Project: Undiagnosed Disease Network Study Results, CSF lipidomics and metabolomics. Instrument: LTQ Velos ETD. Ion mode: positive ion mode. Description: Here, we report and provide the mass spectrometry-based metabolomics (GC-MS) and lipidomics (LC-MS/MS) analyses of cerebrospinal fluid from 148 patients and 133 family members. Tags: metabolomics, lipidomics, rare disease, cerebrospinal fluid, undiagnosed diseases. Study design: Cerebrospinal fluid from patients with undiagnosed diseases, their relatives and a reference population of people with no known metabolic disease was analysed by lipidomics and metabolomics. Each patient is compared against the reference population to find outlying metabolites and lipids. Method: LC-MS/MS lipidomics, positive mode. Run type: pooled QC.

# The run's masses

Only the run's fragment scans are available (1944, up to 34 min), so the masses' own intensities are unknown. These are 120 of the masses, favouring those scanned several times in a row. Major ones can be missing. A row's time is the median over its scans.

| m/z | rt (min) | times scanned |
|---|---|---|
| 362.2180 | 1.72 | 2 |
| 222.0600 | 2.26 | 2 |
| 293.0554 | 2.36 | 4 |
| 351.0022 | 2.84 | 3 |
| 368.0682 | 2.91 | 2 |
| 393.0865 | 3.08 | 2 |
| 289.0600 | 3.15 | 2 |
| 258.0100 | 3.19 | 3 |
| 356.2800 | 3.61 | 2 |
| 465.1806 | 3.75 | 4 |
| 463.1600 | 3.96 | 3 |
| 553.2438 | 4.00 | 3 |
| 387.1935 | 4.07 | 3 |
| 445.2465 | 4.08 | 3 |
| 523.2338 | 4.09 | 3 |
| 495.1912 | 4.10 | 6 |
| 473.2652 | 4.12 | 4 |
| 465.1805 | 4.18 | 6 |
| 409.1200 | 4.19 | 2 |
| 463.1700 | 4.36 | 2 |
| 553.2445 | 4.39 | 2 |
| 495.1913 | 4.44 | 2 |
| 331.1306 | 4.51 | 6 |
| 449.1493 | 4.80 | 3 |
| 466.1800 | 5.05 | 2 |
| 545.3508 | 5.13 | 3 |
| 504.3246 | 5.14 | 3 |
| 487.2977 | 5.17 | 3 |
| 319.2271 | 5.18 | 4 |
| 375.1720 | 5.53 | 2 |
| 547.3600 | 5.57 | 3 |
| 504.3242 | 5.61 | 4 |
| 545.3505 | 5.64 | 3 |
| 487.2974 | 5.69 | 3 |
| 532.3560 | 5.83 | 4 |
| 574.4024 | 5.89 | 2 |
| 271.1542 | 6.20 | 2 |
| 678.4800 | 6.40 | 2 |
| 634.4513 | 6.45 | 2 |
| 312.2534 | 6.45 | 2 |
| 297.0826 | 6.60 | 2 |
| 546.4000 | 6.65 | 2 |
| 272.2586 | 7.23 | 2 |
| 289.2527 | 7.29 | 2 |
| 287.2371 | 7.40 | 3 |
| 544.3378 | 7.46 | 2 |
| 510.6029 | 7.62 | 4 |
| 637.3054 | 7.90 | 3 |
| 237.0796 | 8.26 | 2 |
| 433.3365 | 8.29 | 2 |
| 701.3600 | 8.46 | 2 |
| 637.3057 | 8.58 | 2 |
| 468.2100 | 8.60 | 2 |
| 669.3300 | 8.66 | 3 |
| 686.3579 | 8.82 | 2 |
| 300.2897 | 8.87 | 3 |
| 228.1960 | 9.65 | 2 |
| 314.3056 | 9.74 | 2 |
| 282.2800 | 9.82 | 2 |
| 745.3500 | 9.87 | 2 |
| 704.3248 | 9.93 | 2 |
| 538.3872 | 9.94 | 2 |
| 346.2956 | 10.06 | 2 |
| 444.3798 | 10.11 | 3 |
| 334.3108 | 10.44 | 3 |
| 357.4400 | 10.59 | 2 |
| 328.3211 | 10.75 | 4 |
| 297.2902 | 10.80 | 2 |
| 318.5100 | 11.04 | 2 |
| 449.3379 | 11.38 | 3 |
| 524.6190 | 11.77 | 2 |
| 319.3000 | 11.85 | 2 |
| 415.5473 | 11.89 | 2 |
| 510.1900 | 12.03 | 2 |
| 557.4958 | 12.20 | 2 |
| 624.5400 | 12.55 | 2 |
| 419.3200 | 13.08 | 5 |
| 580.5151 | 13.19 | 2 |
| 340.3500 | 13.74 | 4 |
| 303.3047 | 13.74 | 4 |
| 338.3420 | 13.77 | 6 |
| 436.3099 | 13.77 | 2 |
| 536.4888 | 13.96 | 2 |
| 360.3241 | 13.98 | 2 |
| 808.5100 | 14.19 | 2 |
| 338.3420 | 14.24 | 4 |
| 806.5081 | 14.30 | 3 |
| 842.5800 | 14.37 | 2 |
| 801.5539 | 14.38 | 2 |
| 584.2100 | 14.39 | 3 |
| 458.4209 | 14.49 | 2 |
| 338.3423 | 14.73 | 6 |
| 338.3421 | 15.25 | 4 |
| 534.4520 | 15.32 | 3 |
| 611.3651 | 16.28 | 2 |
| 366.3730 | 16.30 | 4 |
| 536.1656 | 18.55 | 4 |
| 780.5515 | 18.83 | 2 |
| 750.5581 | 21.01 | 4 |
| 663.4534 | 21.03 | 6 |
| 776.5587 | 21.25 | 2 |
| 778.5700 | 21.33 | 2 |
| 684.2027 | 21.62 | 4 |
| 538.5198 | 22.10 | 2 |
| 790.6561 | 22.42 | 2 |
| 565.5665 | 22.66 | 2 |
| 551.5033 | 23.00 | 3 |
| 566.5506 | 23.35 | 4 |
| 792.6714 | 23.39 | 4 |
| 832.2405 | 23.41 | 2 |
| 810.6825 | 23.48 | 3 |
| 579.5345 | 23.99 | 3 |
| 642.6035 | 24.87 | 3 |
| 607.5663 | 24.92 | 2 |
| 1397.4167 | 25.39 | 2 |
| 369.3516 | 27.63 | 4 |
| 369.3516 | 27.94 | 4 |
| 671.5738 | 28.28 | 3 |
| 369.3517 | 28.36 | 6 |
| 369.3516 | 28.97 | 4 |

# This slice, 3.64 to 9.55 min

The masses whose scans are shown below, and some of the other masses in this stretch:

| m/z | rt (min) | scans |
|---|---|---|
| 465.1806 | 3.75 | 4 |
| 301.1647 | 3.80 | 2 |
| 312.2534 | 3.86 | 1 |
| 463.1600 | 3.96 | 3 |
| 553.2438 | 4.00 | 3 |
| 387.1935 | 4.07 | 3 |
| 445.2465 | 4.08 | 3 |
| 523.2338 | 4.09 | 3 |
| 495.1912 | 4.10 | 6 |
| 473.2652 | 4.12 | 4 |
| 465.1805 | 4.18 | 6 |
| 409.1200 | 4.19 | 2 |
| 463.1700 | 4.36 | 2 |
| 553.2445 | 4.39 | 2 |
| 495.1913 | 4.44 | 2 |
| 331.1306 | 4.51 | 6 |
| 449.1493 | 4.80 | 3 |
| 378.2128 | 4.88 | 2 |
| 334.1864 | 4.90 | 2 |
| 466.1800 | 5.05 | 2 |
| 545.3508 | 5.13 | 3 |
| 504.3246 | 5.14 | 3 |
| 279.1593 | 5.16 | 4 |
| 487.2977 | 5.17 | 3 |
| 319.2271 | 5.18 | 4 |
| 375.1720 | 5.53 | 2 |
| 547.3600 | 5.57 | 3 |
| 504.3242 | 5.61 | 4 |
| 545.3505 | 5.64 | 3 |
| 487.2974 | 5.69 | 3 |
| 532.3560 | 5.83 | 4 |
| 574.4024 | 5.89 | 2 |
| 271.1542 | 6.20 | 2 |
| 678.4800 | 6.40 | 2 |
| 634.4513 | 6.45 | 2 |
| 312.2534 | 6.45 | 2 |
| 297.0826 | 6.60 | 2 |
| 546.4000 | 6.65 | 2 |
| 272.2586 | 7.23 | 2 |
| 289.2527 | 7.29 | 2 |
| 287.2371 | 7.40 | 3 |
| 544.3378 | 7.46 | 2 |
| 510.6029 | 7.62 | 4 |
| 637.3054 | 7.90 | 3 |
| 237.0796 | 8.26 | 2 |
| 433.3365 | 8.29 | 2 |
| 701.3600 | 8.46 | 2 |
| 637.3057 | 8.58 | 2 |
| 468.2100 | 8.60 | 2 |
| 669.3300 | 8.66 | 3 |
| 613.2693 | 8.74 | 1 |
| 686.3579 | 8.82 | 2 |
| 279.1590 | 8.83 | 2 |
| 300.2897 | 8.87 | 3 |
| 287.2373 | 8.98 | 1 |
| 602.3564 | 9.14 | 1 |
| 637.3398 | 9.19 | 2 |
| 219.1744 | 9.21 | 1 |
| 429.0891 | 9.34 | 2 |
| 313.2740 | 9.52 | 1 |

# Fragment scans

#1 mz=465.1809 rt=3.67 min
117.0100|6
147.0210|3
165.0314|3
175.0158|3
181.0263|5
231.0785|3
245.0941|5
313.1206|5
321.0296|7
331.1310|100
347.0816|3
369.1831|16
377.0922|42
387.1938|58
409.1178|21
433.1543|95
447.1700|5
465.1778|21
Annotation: Precursor loses CH4O to 433.1543, C4H8 to 409.1178. Candidate ion formulas, none certain: C20H35O8P2+ 0.58. If right, neutral C20H34O8P2, [M+H]+. Assuming C20H35O8P2+: fragments: 447.1700 C20H33O7P2+, 433.1543 C19H31O7P2+, 409.1178 C16H27O8P2+, 377.0922 C15H23O7P2+, 369.1831 C19H30O5P+, 321.0296 C11H15O7P2+, 313.1206 C15H22O5P+, 245.0941 C11H18O4P+, 181.0263 C5H10O5P+.

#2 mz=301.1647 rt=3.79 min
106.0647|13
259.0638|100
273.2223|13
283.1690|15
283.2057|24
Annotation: Tentative composition C15H25O6+. This ion alone may not settle the call.

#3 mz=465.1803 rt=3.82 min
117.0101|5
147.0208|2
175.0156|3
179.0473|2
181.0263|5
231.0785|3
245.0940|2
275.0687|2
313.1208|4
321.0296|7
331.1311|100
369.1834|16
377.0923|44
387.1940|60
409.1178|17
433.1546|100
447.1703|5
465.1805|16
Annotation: Precursor loses CH4O to 433.1546, C4H8 to 409.1178. Candidate ion formulas, none certain: C20H35O8P2+ 0.81. If right, neutral C20H34O8P2, [M+H]+. Assuming C20H35O8P2+: fragments: 447.1703 C20H33O7P2+, 433.1546 C19H31O7P2+, 409.1178 C16H27O8P2+, 377.0923 C15H23O7P2+, 369.1834 C19H30O5P+, 321.0296 C11H15O7P2+, 313.1208 C15H22O5P+, 181.0263 C5H10O5P+.

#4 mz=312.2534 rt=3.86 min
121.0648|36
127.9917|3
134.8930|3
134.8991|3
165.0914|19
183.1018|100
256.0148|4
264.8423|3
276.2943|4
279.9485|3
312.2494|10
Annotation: [M+NH4]+ of C18H30O3; a weak lead is NP-40, CC(C)(C)CC(C)(C)c1ccc(OCCOCCO)cc1 or something close to it. (p = 0.51).
Peak assignments:
  183.1018 = C10H15O3+ (loss of C8H19N)
  165.0914 = C10H13O2+
  121.0648 = C8H9O+
Ranked candidates for C18H30O3 [M+NH4]+:
  NP-40, CC(C)(C)CC(C)(C)c1ccc(OCCOCCO)cc1, p=0.44
  not listed, p=0.56

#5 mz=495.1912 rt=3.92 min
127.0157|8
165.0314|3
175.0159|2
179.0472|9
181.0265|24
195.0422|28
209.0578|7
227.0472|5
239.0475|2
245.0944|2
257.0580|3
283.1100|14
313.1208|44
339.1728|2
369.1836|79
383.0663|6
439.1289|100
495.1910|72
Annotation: Precursor loses C4H8 to 439.1289. Candidate ion formulas, none certain: C21H37O9P2+ 0.85. If right, neutral C21H36O9P2, [M+H]+. Assuming C21H37O9P2+: fragment formulas: 439.1289 C17H29O9P2+, 383.0663 C13H21O9P2+, 369.1836 C19H30O5P+, 313.1208 C15H22O5P+, 283.1100 C14H20O4P+, 227.0472 C10H12O4P+, 209.0578 C7H14O5P+, 195.0422 C6H12O5P+, 181.0265 C5H10O5P+, 179.0472 C6H12O4P+, 127.0157 C2H8O4P+.

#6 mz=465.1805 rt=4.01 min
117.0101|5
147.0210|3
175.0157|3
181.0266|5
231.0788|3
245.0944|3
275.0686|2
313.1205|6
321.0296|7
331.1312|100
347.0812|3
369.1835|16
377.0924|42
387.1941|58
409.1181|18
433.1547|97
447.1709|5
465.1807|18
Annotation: Precursor loses CH4O to 433.1547, C4H8 to 409.1181. Candidate ion formulas, none certain: C20H35O8P2+ 0.82. If right, neutral C20H34O8P2, [M+H]+. Assuming C20H35O8P2+: assigned product ions: 447.1709 C20H33O7P2+, 433.1547 C19H31O7P2+, 409.1181 C16H27O8P2+, 377.0924 C15H23O7P2+, 369.1835 C19H30O5P+, 321.0296 C11H15O7P2+, 313.1205 C15H22O5P+, 181.0266 C5H10O5P+.

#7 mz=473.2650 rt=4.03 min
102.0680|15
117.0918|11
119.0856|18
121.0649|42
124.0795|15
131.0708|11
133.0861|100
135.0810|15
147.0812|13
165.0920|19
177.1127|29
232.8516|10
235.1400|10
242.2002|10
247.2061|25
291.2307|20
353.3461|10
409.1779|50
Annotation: By mass alone: 135.0810 C9H11O+, 133.0861 C6H13O3+, 131.0708 C6H11O3+, 121.0649 C8H9O+, 119.0856 C9H11+. Often a marker: 133.0861 (polyethylene glycol unit); isomers are possible.

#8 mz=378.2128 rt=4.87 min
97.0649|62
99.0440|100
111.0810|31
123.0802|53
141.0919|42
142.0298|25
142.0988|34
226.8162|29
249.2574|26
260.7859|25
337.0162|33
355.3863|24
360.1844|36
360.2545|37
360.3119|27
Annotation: By mass alone: 123.0802 C8H11O+, 111.0810 C7H11O+, 99.0440 C5H7O2+, 97.0649 C6H9O+. Candidate ion formulas, none certain: C17H32NO8+ 0.23.

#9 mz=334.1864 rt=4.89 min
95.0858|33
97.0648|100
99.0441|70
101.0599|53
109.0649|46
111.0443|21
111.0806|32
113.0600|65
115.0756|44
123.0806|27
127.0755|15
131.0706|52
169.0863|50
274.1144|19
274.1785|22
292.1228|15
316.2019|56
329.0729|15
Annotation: Tentative composition C15H28NO7+. The call may need more than this one scan. (p = 0.82).
Peak assignments:
  169.0863 = C9H13O3+ (loss of C6H15NO4)
  131.0706 = C6H11O3+
  127.0755 = C7H11O2+
  123.0806 = C8H11O+
  115.0756 = C6H11O2+
  113.0600 = C6H9O2+
  111.0806 = C7H11O+
  111.0443 = C6H7O2+
  109.0649 = C7H9O+
  101.0599 = C5H9O2+
  99.0441 = C5H7O2+
  97.0648 = C6H9O+
  95.0858 = C7H11+

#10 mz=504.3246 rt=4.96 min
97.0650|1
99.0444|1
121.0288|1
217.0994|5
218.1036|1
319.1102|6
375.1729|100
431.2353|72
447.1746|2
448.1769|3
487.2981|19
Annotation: Tentative composition C29H47NO4P+. (p = 0.59).
Peak assignments:
  487.2981 = C29H44O4P+ (loss of NH3)
  431.2353 = C25H36O4P+ (loss of C4H11N)
  375.1729 = C21H28O4P+ (loss of C8H19N)
  319.1102 = C17H20O4P+ (loss of C12H27N)
  217.0994 = C10H18O3P+
Ranked candidates for C29H43O4P [M+NH4]+:
  CC(C)(C)c1cc2c(c(C(C)(C)C)c1)OP(=O)(O)Oc1c(cc(C(C)(C)C)cc1C(C)(C)C)C2, p=0.47
  not listed, p=0.53

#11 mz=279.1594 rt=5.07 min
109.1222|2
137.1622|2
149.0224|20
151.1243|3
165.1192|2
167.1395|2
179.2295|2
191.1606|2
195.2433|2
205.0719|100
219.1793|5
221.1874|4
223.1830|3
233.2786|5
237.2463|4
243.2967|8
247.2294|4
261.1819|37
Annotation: Composition C16H23O4+; not identified further. This scan alone may not settle the call. Much of the strong signal is not assigned to this ion.

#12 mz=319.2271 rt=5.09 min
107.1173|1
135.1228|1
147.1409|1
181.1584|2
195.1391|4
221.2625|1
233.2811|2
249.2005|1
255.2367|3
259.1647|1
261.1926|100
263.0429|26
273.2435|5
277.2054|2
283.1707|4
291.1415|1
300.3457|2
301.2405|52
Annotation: Tentative composition C20H31O3+. This scan alone may not settle the call. Much of the strong signal is not assigned to this ion.

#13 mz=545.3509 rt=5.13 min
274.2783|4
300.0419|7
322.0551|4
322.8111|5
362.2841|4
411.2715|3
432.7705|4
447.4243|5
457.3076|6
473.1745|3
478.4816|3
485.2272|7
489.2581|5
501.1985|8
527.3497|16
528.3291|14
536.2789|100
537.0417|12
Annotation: Tentative composition C31H50N2O4P+. This ion alone may not settle the call. Much of the strong signal is not assigned to this ion.

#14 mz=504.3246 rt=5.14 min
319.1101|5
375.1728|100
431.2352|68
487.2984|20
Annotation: Tentative composition C29H47NO4P+. (p = 0.59).
Peak assignments:
  487.2984 = C29H44O4P+ (loss of NH3)
  431.2352 = C25H36O4P+ (loss of C4H11N)
  375.1728 = C21H28O4P+ (loss of C8H19N)
  319.1101 = C17H20O4P+ (loss of C12H27N)
Ranked candidates for C29H43O4P [M+NH4]+:
  CC(C)(C)c1cc2c(c(C(C)(C)C)c1)OP(=O)(O)Oc1c(cc(C(C)(C)C)cc1C(C)(C)C)C2, p=0.47
  not listed, p=0.53

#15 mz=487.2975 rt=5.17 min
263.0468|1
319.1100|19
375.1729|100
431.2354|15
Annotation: Tentatively CC(C)(C)c1cc2c(c(C(C)(C)C)c1)OP(=O)(O)Oc1c(cc(C(C)(C)C)cc1C(C)(C)C)C2 (C29H43O4P, [M+H]+). (p = 0.54). Likely class: Organic phosphoric acids and derivatives.
Peak assignments:
  431.2354 = C25H36O4P+ (loss of C4H8)
  375.1729 = C21H28O4P+ (loss of C8H16)
  319.1100 = C17H20O4P+ (loss of C12H24)
Ranked candidates for C29H43O4P [M+H]+:
  CC(C)(C)c1cc2c(c(C(C)(C)C)c1)OP(=O)(O)Oc1c(cc(C(C)(C)C)cc1C(C)(C)C)C2, p=0.54
  CC(C)(C)c1ccc2c(C(C)(C)C)c1Cc1c(C(C)(C)C)ccc(c1C(C)(C)C)OP(=O)(O)O2, p=0.04
  COP1(=O)Oc2c(cc(C(C)(C)C)cc2C(C)(C)C)-c2cc(C(C)(C)C)cc(C(C)(C)C)c2O1, p=0.04
  CC(C)(C)c1cc2c(c(C(C)(C)C)c1)Cc1c(cc(C(C)(C)C)cc1C(C)(C)C)OP(=O)(O)O2, p=0.04
  not listed, p=0.34

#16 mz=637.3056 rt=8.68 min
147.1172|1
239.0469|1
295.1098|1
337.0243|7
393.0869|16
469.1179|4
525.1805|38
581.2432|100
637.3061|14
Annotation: Precursor loses C4H8 to 581.2432. Candidate ion formulas, none certain: C33H51O8P2+ 0.45.

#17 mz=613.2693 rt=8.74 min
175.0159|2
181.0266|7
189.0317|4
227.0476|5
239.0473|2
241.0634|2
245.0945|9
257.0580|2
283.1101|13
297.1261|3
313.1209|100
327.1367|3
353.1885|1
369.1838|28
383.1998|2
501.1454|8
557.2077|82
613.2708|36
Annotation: Precursor loses C4H8 to 557.2077. Candidate ion formulas, none certain: C30H47O9P2+ 0.34.

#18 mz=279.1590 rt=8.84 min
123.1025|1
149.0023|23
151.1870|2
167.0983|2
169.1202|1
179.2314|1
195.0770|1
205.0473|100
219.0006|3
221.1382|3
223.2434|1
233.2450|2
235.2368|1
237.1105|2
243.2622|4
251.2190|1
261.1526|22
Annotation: Composition C16H23O4+; not identified further. This scan alone may not settle the call. Much of the strong signal is not assigned to this ion.

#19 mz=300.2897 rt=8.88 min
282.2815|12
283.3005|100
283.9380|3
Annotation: Composition C18H38NO2+; not identified further. Much of the strong signal is not assigned to this ion.

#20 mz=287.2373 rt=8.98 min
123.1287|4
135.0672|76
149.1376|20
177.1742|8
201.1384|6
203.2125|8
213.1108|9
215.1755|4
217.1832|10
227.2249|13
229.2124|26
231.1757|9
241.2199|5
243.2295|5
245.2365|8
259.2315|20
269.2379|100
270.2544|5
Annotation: Composition C20H31O+; not identified further. This scan alone may not settle the call.

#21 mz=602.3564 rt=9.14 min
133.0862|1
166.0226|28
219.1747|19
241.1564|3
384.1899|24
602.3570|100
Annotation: Likely Cn1c(=O)n(Cc2cc(C(C)(C)C)c(O)c(C(C)(C)C)c2)c(=O)n(Cc2cc(C(C)(C)C)c(O)c(C(C)(C)C)c2)c1=O (C34H49N3O5, [M+Na]+). (p = 0.77). Likely class: Benzene and substituted derivatives.
Peak assignments:
  602.3570 = precursor
  384.1899 = C19H27N3NaO4+
  241.1564 = C15H22NaO+
  219.1747 = C15H23O+ (piece *Cc1cc(C(C)(C)C)c(O)c(C(C)(C)C)c1)
  166.0226 = C4H5N3NaO3+
Ranked candidates for C34H49N3O5 [M+Na]+:
  Cn1c(=O)n(Cc2cc(C(C)(C)C)c(O)c(C(C)(C)C)c2)c(=O)n(Cc2cc(C(C)(C)C)c(O)c(C(C)(C)C)c2)c1=O, p=0.77
  not listed, p=0.23

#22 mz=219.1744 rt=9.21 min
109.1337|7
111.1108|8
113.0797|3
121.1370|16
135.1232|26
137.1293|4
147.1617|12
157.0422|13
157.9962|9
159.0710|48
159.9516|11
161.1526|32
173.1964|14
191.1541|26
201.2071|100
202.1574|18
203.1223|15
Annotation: Tentative composition C15H23O+. This scan alone may not settle the call.

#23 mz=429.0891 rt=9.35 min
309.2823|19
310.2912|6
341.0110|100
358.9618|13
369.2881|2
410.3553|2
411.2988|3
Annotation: Reads as siloxane background ion. This scan alone may not settle the call. (p = 0.93)

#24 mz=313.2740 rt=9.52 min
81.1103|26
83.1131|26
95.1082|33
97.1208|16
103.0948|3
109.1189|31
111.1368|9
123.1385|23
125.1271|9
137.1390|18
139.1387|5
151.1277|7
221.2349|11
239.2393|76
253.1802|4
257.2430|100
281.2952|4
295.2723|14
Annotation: Tentative composition C19H37O3+. This scan alone may not settle the call.

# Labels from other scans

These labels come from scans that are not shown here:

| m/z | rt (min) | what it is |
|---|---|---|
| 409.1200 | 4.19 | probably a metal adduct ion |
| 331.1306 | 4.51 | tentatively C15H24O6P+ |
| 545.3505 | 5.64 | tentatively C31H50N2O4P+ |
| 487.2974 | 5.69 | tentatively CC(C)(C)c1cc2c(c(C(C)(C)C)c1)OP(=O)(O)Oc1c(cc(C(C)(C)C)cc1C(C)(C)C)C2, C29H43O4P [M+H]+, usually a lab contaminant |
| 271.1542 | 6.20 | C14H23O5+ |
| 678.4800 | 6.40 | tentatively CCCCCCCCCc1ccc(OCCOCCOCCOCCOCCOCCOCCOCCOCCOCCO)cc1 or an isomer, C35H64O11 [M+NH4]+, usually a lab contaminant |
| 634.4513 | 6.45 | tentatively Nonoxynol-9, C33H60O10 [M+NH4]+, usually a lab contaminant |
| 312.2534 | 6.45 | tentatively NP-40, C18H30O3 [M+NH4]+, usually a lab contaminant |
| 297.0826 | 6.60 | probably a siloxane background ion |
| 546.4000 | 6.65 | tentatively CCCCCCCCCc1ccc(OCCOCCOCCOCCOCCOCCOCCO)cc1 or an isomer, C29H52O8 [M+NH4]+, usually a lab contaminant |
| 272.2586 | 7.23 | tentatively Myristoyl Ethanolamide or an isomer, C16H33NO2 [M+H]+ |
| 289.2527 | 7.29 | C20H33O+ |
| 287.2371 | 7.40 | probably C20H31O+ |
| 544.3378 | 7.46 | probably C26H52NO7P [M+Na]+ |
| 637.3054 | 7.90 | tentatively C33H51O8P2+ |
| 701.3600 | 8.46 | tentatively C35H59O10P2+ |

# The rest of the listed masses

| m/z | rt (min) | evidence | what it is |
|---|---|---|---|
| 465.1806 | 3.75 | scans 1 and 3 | unlabelled |
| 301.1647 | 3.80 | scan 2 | tentatively C15H25O6+ |
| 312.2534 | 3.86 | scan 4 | tentatively NP-40 or an isomer, C18H30O3 [M+NH4]+, usually a lab contaminant |
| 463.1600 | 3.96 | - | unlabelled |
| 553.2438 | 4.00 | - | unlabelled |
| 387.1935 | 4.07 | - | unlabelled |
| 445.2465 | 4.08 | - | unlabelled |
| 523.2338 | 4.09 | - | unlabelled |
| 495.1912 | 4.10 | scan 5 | unlabelled |
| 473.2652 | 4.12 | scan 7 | unlabelled |
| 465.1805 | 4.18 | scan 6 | unlabelled |
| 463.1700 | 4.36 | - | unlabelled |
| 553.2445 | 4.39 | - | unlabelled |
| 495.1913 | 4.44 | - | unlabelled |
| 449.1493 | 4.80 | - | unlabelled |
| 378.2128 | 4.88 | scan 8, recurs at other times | unlabelled (perhaps background, or a peak's tail) |
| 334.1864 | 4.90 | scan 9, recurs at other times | tentatively C15H28NO7+ (perhaps background, or a peak's tail) |
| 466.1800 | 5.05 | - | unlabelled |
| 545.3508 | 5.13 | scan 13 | tentatively C31H50N2O4P+ (the spectrum may be mixed) |
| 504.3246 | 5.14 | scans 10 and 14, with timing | probably [M+NH4]+ of the molecule that gives 487.2977 (C29H43O4P), usually a lab contaminant |
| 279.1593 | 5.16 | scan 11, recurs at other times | probably C16H23O4+ (the spectrum may be mixed) (perhaps background, or a peak's tail) |
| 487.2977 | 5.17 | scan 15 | tentatively CC(C)(C)c1cc2c(c(C(C)(C)C)c1)OP(=O)(O)Oc1c(cc(C(C)(C)C)cc1C(C)(C)C)C2, C29H43O4P [M+H]+, usually a lab contaminant |
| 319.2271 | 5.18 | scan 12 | tentatively C20H31O3+ (the spectrum may be mixed) |
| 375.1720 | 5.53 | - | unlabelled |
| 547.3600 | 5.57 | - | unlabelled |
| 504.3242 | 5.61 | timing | probably [M+NH4]+ of the molecule that gives 487.2974 (C29H43O4P), usually a lab contaminant |
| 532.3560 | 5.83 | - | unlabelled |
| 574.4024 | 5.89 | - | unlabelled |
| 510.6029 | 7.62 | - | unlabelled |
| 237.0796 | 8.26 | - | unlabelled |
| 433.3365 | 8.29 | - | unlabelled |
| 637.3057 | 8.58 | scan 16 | unlabelled |
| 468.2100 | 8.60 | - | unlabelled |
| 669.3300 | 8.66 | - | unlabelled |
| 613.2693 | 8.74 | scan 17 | unlabelled |
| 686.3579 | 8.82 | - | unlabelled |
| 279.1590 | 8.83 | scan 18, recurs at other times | probably C16H23O4+ (the spectrum may be mixed) (perhaps background, or a peak's tail) |
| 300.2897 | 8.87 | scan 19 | probably C18H38NO2+ (the spectrum may be mixed) |
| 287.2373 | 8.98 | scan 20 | probably C20H31O+ |
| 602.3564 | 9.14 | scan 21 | likely Cn1c(=O)n(Cc2cc(C(C)(C)C)c(O)c(C(C)(C)C)c2)c(=O)n(Cc2cc(C(C)(C)C)c(O)c(C(C)(C)C)c2)c1=O, C34H49N3O5 [M+Na]+, usually a lab contaminant |
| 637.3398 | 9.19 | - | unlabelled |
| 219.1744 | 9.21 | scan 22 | tentatively C15H23O+ |
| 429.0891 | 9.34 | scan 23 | probably a siloxane background ion |
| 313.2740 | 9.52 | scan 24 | tentatively C19H37O3+ |

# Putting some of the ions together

- At 5.17 min, 2 masses probably come from one molecule, tentatively CC(C)(C)c1cc2c(c(C(C)(C)C)c1)OP(=O)(O)Oc1c(cc(C(C)(C)C)cc1C(C)(C)C)C2 (C29H43O4P), usually a lab contaminant: 487.2977 [M+H]+ and 504.3246 [M+NH4]+.
- At 5.69 min, 2 masses probably come from one molecule, tentatively CC(C)(C)c1cc2c(c(C(C)(C)C)c1)OP(=O)(O)Oc1c(cc(C(C)(C)C)cc1C(C)(C)C)C2 (C29H43O4P), usually a lab contaminant: 487.2974 [M+H]+ and 504.3242 [M+NH4]+.